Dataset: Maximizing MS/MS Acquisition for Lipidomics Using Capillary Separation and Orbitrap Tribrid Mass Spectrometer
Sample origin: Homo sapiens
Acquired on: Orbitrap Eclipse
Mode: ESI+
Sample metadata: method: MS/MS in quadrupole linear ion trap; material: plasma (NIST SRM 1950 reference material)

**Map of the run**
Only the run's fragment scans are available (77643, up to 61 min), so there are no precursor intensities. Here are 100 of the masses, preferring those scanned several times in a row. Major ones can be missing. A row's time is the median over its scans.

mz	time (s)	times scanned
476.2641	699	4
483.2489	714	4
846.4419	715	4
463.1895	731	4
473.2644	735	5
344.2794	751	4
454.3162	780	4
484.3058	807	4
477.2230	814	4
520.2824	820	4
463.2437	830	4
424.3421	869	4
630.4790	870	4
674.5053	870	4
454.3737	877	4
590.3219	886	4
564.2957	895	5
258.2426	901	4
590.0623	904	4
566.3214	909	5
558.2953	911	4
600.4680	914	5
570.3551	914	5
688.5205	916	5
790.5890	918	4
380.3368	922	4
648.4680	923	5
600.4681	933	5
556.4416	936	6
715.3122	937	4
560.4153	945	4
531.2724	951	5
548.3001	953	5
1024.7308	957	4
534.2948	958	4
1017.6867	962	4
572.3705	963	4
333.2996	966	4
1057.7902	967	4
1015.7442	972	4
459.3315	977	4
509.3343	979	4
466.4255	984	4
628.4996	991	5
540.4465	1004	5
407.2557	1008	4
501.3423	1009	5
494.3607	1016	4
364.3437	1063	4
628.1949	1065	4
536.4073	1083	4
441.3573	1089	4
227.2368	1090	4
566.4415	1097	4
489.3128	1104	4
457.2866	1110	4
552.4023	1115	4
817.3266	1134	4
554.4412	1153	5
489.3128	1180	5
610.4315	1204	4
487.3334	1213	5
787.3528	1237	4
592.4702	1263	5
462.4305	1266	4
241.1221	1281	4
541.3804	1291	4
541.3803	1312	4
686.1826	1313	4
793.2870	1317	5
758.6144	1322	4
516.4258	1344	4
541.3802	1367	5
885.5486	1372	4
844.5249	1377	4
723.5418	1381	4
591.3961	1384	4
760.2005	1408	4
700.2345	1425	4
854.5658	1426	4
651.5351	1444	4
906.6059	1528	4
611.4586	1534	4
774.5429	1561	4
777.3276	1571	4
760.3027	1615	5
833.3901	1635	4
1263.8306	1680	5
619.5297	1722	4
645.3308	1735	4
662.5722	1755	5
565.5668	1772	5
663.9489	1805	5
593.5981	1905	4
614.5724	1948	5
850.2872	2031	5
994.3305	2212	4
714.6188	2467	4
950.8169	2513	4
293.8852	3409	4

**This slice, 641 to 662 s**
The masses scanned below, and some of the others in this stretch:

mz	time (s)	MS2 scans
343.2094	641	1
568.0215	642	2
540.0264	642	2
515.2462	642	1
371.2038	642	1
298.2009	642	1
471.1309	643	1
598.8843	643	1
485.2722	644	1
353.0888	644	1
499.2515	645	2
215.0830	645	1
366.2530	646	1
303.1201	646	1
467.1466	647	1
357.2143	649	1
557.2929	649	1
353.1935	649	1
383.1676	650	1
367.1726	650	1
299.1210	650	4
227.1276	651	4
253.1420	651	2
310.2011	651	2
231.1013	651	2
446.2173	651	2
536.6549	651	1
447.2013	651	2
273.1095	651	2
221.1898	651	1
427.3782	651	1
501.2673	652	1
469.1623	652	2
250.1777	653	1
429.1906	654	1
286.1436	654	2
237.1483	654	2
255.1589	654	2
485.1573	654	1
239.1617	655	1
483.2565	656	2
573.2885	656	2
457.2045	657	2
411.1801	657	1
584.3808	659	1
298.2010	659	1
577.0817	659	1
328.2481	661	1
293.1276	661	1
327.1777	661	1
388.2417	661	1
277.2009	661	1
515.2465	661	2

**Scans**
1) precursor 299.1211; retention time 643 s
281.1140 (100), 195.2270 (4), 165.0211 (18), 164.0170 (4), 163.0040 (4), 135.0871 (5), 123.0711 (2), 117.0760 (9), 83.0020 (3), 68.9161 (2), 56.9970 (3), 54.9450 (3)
Ion formula C17H19N2OS+; adduct and structure open. This scan alone may not settle the call.

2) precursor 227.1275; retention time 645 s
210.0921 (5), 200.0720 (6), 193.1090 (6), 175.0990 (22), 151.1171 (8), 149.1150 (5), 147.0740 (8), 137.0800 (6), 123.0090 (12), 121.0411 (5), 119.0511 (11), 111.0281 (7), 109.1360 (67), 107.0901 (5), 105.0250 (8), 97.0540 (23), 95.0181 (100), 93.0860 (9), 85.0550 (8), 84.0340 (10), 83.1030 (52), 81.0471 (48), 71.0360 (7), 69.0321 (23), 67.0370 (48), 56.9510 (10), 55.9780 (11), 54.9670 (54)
Ion formula C12H19O4+; adduct and structure open. This scan alone may not settle the call. Some main peaks are unassigned, so the spectrum may be mixed.

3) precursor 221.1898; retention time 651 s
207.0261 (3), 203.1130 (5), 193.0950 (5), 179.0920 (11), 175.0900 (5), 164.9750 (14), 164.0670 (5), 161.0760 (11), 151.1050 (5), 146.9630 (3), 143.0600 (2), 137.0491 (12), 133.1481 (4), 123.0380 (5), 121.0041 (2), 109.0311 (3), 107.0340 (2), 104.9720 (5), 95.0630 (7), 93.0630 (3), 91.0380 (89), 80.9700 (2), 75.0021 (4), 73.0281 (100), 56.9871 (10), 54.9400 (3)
Best ion formula, uncertain: C15H25O+. Some main peaks are unassigned, so the spectrum may be mixed.

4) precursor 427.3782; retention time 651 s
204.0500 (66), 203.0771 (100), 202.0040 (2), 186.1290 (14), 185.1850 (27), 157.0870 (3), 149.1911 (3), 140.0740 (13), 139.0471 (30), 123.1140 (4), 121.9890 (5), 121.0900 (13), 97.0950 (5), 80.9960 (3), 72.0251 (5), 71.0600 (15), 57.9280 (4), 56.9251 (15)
Ion formula C26H51O4+; adduct and structure open. This scan alone may not settle the call. Some main peaks are unassigned, so the spectrum may be mixed.

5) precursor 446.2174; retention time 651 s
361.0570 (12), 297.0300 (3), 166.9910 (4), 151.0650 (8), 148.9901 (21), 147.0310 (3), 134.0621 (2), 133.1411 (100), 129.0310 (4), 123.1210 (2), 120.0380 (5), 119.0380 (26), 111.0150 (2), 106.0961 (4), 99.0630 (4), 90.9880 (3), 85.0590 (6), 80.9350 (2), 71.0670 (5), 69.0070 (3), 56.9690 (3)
Best ion formula, uncertain: C24H32NO7+. This scan alone may not settle the call. Some main peaks are unassigned, so the spectrum may be mixed.

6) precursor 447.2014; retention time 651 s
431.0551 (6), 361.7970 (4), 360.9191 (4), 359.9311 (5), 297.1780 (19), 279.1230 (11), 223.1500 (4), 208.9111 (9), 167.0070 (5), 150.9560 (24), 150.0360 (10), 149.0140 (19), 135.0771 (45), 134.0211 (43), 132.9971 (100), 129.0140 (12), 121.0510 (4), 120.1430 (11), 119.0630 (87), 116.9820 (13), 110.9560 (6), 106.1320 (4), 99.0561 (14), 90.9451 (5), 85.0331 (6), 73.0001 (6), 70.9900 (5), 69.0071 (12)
Best ion formula, uncertain: C24H31O8+. This scan alone may not settle the call. Some main peaks are unassigned, so the spectrum may be mixed.

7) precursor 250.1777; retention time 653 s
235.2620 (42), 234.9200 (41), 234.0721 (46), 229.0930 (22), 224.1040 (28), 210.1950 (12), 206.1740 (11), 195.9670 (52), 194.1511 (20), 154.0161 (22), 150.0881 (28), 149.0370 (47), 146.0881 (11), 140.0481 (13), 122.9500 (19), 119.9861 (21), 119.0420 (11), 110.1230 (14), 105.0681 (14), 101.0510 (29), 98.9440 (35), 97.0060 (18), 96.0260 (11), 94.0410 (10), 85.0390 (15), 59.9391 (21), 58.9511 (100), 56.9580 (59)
Best ion formula, uncertain: C13H25NNaO2+. This ion alone may not settle the call. Some main peaks are unassigned, so the spectrum may be mixed.

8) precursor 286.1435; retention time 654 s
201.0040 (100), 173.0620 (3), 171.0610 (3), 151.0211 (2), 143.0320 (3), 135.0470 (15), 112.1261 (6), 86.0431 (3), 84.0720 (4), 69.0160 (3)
Ion formula C17H20NO3+; adduct and structure open. This scan alone may not settle the call. Some main peaks are unassigned, so the spectrum may be mixed.

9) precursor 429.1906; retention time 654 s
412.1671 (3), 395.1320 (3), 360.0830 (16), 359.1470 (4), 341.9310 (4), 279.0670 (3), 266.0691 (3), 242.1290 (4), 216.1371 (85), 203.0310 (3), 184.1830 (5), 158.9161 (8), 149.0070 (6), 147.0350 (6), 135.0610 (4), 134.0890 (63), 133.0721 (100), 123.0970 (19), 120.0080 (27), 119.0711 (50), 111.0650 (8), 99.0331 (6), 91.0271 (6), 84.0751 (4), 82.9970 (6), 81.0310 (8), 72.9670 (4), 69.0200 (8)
Best ion formula, uncertain: C24H29O7+. This ion alone may not settle the call.

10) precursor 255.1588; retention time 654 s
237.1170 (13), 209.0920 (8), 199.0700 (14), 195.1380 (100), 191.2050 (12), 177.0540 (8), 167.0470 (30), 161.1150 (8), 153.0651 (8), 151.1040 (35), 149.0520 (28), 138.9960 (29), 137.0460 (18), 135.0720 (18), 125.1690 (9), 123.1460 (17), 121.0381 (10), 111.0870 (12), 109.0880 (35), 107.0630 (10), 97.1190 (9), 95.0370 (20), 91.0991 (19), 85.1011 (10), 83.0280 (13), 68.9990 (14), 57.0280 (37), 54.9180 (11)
Best ion formula, uncertain: C14H23O4+. Some main peaks are unassigned, so the spectrum may be mixed.

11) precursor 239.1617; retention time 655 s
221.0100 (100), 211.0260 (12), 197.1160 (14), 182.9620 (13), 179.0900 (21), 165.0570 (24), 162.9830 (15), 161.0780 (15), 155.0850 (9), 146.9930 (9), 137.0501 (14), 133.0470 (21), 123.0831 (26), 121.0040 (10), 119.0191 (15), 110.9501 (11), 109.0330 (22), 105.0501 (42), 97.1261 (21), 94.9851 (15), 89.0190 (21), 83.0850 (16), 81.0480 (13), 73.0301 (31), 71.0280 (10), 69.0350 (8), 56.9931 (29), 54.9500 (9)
Unknown.

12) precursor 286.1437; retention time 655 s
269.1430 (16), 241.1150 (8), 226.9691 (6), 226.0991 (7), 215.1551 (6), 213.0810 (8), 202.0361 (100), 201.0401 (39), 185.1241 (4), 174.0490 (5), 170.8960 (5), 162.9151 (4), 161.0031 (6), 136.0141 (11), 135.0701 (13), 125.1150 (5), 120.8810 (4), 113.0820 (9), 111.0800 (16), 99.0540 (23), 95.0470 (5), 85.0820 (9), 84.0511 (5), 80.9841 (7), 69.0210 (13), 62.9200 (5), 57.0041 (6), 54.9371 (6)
Best ion formula, uncertain: C17H20NO3+. Some main peaks are unassigned, so the spectrum may be mixed.

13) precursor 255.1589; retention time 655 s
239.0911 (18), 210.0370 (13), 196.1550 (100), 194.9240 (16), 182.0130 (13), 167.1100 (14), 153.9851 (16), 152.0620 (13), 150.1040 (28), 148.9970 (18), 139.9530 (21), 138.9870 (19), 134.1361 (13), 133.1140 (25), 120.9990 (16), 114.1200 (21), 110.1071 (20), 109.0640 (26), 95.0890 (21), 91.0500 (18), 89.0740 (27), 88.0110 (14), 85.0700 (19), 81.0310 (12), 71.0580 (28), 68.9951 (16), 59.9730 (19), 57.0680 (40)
Not annotated.

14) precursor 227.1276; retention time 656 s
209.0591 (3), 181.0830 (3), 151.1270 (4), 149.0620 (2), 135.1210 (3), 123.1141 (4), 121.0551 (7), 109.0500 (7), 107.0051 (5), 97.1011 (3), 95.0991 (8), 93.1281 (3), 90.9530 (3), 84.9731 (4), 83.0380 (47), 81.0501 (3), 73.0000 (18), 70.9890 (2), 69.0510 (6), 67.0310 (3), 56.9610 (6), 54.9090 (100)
Ion formula C12H19O4+; adduct and structure open. This scan alone may not settle the call. Some main peaks are unassigned, so the spectrum may be mixed.

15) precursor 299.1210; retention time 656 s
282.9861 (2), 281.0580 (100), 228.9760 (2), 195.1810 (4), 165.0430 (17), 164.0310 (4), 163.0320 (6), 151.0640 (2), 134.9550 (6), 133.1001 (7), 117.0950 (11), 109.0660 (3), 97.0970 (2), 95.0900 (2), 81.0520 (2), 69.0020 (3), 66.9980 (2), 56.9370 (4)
Ion formula C17H19N2OS+; adduct and structure open. This scan alone may not settle the call. Some main peaks are unassigned, so the spectrum may be mixed.

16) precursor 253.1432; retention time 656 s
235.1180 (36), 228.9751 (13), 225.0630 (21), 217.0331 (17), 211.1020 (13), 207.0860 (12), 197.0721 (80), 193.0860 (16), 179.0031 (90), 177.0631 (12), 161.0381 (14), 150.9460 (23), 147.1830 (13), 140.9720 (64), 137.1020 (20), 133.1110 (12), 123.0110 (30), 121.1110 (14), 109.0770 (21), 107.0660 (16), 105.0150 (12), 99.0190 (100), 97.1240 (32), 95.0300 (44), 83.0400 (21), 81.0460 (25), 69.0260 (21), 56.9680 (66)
Unassigned.

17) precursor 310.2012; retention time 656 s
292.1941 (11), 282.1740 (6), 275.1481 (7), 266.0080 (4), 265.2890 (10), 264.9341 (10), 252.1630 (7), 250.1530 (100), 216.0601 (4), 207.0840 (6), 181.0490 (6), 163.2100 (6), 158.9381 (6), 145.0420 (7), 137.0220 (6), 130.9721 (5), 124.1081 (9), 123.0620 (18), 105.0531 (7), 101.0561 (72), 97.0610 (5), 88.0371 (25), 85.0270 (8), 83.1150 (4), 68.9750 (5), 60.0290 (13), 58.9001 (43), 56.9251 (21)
Best ion formula, uncertain: C17H28NO4+. Some main peaks are unassigned, so the spectrum may be mixed.

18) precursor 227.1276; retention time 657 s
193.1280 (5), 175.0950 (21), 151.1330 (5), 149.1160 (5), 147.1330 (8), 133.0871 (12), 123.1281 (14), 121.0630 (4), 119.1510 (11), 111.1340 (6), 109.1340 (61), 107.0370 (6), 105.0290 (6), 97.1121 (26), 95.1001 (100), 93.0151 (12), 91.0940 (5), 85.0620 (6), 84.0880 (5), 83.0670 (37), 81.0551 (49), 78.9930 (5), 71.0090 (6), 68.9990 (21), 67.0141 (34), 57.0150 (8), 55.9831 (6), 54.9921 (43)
Ion formula C12H19O4+; adduct and structure open. This scan alone may not settle the call. Some main peaks are unassigned, so the spectrum may be mixed.

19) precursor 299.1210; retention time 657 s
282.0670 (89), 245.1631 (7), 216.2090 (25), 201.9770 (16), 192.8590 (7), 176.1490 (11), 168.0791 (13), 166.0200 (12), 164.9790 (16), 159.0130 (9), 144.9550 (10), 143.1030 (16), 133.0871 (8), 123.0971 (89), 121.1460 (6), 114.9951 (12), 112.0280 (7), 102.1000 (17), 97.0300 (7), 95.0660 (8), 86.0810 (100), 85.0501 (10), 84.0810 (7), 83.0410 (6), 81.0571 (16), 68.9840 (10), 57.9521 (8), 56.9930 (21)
Ion formula C17H19N2OS+; adduct and structure open. This scan alone may not settle the call. Some main peaks are unassigned, so the spectrum may be mixed.

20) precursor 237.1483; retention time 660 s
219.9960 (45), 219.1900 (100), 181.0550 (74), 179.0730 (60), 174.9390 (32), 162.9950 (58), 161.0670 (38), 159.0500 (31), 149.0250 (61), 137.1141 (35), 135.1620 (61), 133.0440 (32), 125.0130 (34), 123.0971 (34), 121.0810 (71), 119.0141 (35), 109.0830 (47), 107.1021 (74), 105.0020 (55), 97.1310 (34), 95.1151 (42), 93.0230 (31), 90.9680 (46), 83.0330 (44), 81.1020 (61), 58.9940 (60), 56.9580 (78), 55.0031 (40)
Best ion formula, uncertain: C14H21O3+. Some main peaks are unassigned, so the spectrum may be mixed.

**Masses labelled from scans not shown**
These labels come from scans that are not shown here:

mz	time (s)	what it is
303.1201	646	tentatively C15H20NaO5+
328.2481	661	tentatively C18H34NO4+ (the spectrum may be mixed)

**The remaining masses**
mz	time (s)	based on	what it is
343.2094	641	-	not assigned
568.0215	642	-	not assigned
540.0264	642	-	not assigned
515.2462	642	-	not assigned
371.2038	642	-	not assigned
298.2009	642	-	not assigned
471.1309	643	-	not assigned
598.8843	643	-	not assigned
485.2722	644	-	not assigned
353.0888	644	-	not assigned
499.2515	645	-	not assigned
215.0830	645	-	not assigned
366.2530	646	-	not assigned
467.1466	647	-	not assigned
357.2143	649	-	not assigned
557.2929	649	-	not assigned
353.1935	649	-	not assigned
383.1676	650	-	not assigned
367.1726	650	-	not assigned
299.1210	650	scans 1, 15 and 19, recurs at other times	probably C17H19N2OS+ (perhaps background, or a peak's tail)
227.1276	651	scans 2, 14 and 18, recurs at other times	probably C12H19O4+ (the spectrum may be mixed) (perhaps background, or a peak's tail)
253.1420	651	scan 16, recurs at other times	not assigned (perhaps background, or a peak's tail)
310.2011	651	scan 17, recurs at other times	tentatively C17H28NO4+ (the spectrum may be mixed) (perhaps background, or a peak's tail)
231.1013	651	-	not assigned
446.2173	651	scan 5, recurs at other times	tentatively C24H32NO7+ (the spectrum may be mixed) (perhaps background, or a peak's tail)
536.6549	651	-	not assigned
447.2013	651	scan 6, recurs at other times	tentatively C24H31O8+ (the spectrum may be mixed) (perhaps background, or a peak's tail)
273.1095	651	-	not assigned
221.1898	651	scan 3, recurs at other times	tentatively C15H25O+ (the spectrum may be mixed) (perhaps background, or a peak's tail)
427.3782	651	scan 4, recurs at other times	probably C26H51O4+ (the spectrum may be mixed) (perhaps background, or a peak's tail)
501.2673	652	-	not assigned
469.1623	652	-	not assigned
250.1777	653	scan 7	tentatively C13H25NNaO2+ (the spectrum may be mixed)
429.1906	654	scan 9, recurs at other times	tentatively C24H29O7+ (perhaps background, or a peak's tail)
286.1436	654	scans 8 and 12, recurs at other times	probably C17H20NO3+ (the spectrum may be mixed) (perhaps background, or a peak's tail)
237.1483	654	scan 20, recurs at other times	tentatively C14H21O3+ (the spectrum may be mixed) (perhaps background, or a peak's tail)
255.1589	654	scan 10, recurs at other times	tentatively C14H23O4+ (the spectrum may be mixed) (perhaps background, or a peak's tail)
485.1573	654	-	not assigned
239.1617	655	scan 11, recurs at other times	not assigned (perhaps background, or a peak's tail)
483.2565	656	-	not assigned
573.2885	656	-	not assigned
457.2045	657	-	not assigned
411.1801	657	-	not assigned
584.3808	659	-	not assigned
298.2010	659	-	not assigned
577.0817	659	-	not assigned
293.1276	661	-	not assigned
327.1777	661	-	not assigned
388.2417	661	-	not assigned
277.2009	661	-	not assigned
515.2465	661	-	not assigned